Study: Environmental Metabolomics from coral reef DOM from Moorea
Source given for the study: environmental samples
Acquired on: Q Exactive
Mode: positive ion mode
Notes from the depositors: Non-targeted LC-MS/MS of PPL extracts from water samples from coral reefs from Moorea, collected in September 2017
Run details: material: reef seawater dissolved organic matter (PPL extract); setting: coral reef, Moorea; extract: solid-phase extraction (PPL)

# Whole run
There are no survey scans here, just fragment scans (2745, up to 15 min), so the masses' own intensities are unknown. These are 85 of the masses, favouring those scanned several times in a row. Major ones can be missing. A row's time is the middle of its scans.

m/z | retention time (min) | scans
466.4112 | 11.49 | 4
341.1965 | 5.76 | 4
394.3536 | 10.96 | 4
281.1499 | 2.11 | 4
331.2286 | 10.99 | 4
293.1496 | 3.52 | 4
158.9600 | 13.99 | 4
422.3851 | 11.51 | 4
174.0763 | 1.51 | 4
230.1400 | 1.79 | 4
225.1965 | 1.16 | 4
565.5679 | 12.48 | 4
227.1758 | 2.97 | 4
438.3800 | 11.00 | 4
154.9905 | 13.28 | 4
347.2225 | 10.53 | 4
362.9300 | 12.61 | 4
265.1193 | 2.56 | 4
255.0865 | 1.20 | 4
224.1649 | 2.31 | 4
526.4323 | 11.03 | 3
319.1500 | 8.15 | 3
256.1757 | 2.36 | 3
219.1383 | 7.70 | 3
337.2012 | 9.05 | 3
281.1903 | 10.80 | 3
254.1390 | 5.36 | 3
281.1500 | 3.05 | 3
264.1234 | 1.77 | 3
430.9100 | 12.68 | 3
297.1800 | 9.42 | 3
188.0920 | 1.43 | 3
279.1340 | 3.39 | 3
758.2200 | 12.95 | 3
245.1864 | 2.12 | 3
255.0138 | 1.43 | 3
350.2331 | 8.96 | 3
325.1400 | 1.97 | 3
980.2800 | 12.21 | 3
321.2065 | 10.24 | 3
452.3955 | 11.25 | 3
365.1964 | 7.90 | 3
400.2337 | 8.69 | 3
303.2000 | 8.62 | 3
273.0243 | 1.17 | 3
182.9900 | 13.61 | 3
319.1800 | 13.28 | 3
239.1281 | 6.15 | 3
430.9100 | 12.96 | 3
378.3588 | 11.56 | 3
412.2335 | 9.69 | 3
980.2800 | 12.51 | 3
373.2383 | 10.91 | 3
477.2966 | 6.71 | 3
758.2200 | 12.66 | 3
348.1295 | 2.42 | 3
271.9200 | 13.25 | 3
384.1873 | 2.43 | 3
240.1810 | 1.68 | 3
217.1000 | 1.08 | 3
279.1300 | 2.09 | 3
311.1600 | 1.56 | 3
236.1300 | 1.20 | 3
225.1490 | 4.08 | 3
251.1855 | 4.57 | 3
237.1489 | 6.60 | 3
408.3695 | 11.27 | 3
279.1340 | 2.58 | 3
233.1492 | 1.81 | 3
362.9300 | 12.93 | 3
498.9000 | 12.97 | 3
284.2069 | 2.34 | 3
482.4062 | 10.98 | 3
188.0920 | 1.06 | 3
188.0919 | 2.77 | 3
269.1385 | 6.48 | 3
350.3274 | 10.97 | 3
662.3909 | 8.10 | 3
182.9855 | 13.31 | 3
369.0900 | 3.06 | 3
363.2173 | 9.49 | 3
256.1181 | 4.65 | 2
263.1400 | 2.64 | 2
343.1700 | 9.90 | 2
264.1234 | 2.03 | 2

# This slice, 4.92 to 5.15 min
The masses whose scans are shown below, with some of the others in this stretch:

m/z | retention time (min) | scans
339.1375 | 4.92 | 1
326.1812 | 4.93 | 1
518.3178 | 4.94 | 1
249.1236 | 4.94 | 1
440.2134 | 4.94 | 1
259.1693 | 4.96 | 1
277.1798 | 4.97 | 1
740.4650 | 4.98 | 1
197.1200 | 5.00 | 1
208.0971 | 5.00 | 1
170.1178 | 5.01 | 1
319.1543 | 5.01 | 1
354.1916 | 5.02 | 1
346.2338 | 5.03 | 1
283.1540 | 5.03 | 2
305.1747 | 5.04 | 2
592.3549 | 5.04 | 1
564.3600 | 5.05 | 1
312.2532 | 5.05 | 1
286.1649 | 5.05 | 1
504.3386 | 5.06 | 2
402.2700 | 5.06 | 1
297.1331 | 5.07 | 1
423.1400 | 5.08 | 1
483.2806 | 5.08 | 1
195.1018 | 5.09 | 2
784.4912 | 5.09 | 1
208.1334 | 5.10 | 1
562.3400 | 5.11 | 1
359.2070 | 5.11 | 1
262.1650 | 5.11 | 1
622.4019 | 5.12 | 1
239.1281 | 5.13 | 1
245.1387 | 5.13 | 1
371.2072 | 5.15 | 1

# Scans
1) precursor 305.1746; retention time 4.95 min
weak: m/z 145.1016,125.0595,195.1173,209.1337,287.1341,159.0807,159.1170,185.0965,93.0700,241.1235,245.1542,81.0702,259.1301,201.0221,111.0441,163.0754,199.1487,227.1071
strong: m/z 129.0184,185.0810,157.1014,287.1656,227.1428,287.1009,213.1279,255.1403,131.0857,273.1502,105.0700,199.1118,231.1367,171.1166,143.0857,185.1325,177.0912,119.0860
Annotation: Tentative composition C18H25O4+. A better scan would help confirm this.

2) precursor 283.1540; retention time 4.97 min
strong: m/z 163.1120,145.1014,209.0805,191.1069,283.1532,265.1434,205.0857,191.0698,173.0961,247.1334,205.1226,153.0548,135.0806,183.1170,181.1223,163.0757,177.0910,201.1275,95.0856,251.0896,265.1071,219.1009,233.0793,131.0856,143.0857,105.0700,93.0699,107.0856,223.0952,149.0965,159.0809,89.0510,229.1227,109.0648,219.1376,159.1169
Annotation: Likely formula C15H22O5 ([M+H]+, ion C15H23O5+).
Chance of each structure for C15H22O5 [M+H]+:
artemisinin, CC1CCC2C(C)C(=O)OC3OC4(C)CCC1C32OO4 (0.16)
CC1CCC2C(C)C(=O)OC3OC4CC1C32OC4(C)O (0.08)
CCC1C(=O)OC2OC3(C)CCC4CCCC1C42OO3 (0.07)
CC1C(=O)OC2OC3(C)CCC4(O)C(C)CCC1C24O3 (0.04)
CC1C(=O)OC23CC(C)(C)C4OC42C(C)(O)CCC13O (0.03)
not listed (0.62)

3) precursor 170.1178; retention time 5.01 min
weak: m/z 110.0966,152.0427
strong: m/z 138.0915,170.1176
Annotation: Peaks explained: 138.0915 C8H12NO+, 110.0966 C7H12N+. The ion is C9H16NO2+.

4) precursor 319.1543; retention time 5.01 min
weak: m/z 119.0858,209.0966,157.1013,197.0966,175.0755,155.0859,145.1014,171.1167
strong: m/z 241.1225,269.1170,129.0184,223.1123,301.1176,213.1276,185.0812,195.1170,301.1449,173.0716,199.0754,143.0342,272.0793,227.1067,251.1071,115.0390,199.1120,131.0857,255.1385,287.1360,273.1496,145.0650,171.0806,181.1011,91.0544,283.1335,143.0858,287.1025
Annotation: Assigned ions: 269.1170 C17H17O3+, 241.1225 C16H17O2+. The ion is C18H23O5+.

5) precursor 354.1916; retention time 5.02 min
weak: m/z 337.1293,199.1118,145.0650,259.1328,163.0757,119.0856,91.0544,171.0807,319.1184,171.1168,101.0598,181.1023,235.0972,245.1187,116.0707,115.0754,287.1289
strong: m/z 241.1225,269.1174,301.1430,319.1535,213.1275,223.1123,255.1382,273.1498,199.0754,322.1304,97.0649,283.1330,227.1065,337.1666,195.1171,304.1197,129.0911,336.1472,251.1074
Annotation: Tentative composition C18H28NO6+.

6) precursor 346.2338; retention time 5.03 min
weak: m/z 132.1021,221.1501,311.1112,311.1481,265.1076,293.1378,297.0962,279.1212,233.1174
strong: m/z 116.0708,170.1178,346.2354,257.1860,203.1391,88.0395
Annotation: Assigned product ions: 170.1178 C9H16NO2+, 116.0708 C5H10NO2+. Tentative composition C16H32N3O5+.

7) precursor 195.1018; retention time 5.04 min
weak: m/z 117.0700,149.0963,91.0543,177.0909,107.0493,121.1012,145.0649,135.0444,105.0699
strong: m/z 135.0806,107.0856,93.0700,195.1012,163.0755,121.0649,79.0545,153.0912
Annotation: The ion is C11H15O3+.

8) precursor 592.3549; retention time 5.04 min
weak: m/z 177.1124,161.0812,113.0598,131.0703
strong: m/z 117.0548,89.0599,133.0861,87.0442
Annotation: [M+NH4]+ of C25H50O14, probably COC(=O)COCCOCCOCCOCCOCCOCCOCCOCCOCCOCCOCCO. Likely class: Carboxylic acids and derivatives.
Chance of each structure for C25H50O14 [M+NH4]+:
COC(=O)COCCOCCOCCOCCOCCOCCOCCOCCOCCOCCOCCO (0.73)
not listed (0.27)

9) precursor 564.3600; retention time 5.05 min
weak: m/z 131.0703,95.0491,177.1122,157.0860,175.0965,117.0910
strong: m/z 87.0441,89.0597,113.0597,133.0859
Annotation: [M+NH4]+ of C24H50O13, probably dodecaethylene glycol, OCCOCCOCCOCCOCCOCCOCCOCCOCCOCCOCCOCCO. Likely class: Organooxygen compounds.
Chance of each structure for C24H50O13 [M+NH4]+:
dodecaethylene glycol, OCCOCCOCCOCCOCCOCCOCCOCCOCCOCCOCCOCCO (0.86)
not listed (0.14)

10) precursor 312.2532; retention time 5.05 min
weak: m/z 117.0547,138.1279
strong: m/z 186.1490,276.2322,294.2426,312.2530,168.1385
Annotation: Likely formula C18H33NO3 ([M+H]+, ion C18H34NO3+).

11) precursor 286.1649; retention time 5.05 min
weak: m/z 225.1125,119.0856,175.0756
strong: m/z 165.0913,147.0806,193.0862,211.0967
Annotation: The ion is C14H24NO5+.

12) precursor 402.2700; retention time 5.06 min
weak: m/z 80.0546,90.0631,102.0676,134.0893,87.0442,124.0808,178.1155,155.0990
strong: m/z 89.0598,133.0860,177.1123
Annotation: Fragment formulas: 177.1123 C8H17O4+, 133.0860 C6H13O3+, 89.0598 C4H9O2+, 87.0442 C4H7O2+. Likely formula C17H36O9 ([M+NH4]+, ion C17H40NO9+). Likely class: Organooxygen compounds.
Chance of each structure for C17H36O9 [M+NH4]+:
COCCOCCOCCOCCOCCOCCOCCOCCO (0.10)
CC(O)COCCOCCOCCOCCOCCOCCOCCO (0.04)
OCCCOCCOCCOCCOCCOCCOCCOCCO (in silico) (0.03)
not listed (0.83)

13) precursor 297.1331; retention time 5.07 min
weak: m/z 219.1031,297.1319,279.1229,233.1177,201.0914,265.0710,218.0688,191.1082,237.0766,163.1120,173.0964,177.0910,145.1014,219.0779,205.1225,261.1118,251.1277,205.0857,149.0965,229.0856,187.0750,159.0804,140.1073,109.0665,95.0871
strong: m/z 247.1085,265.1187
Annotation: Probably not a sample metabolite as such: calcium adduct ion, CaC9H25N2O6+.

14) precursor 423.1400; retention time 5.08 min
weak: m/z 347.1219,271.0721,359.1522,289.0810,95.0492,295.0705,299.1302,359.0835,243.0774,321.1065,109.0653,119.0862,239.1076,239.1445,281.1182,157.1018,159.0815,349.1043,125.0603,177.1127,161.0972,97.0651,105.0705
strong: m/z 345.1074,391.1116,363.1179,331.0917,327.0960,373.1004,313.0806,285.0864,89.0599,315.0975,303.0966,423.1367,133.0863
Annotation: Fragments: 315.0975 C16H15N2O5+, 285.0864 C15H13N2O4+, 271.0721 C14H11N2O4+, 133.0863 C6H13O3+, 95.0492 C6H7O+, 89.0599 C4H9O2+. Likely formula C19H22N2O9 ([M+H]+, ion C19H23N2O9+).

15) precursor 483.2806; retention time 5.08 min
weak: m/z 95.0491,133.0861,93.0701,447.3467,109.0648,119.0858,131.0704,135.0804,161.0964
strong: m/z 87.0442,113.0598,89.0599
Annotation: Assigned ions: 113.0598 C6H9O2+, 87.0442 C4H7O2+. Likely formula C22H42O11 ([M+H]+, ion C22H43O11+).

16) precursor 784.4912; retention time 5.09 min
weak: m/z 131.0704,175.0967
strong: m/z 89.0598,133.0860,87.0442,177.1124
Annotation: Assigned product ions: 133.0860 C6H13O3+, 89.0598 C4H9O2+. [M+NH4]+ of C34H70O18, probably HO-PEG17-OH, OCCOCCOCCOCCOCCOCCOCCOCCOCCOCCOCCOCCOCCOCCOCCOCCOCCO. Likely class: Organooxygen compounds.
Chance of each structure for C34H70O18 [M+NH4]+:
HO-PEG17-OH, OCCOCCOCCOCCOCCOCCOCCOCCOCCOCCOCCOCCOCCOCCOCCOCCOCCO (0.87)
not listed (0.13)

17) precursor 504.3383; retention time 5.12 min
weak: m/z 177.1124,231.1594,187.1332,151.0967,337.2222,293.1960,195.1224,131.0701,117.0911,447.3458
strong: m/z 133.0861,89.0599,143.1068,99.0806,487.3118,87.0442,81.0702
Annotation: Peaks explained: 133.0861 C6H13O3+, 89.0599 C4H9O2+. Likely formula C22H46O11 ([M+NH4]+, ion C22H50NO11+). Likely class: Organooxygen compounds.

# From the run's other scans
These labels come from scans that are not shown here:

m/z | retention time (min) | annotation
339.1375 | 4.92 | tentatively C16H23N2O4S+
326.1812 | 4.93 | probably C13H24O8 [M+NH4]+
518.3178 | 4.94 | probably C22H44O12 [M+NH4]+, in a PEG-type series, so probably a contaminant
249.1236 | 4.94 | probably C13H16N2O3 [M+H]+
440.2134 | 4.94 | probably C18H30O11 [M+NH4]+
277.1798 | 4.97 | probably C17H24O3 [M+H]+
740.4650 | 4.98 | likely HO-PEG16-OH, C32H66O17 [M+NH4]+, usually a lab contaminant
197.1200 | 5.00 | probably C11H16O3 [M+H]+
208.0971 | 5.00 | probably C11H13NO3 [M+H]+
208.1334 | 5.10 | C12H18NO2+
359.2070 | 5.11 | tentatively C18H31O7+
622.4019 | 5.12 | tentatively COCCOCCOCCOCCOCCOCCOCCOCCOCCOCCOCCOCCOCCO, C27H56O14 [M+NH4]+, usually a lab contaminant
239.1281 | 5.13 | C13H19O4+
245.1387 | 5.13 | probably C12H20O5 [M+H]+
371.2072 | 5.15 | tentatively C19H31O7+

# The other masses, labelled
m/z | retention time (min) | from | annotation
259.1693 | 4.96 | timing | probably [M+H-H2O]+ of the molecule that gives 277.1798 (C17H24O3)
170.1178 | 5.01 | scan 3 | C9H16NO2+
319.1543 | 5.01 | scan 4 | C18H23O5+
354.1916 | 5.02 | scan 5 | tentatively C18H28NO6+
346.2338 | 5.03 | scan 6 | tentatively C16H32N3O5+
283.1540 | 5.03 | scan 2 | probably C15H22O5 [M+H]+
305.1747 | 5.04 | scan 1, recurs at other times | tentatively C18H25O4+ (perhaps background, or a peak's tail)
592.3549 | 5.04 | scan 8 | likely COC(=O)COCCOCCOCCOCCOCCOCCOCCOCCOCCOCCOCCO, C25H50O14 [M+NH4]+, usually a lab contaminant
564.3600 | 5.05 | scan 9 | likely dodecaethylene glycol, C24H50O13 [M+NH4]+, usually a lab contaminant
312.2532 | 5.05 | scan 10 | probably C18H33NO3 [M+H]+
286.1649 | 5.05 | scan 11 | C14H24NO5+
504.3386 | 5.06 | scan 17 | probably C22H46O11 [M+NH4]+, in a PEG-type series, so probably a contaminant
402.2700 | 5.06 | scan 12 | probably C17H36O9 [M+NH4]+
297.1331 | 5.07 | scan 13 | probably a calcium adduct ion
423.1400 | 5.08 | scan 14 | probably C19H22N2O9 [M+H]+
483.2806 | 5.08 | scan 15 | probably C22H42O11 [M+H]+
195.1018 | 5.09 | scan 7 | C11H15O3+
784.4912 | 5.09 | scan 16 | likely HO-PEG17-OH, C34H70O18 [M+NH4]+, usually a lab contaminant
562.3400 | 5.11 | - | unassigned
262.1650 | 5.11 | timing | probably [M+NH4]+ of the molecule that gives 245.1387 (C12H20O5)

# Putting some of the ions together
- At 4.97 min, 2 masses probably come from one molecule, C17H24O3: 277.1798 [M+H]+ and 259.1693 [M+H-H2O]+.
- At 5.13 min, 2 masses probably come from one molecule, C12H20O5: 245.1387 [M+H]+ and 262.1650 [M+NH4]+.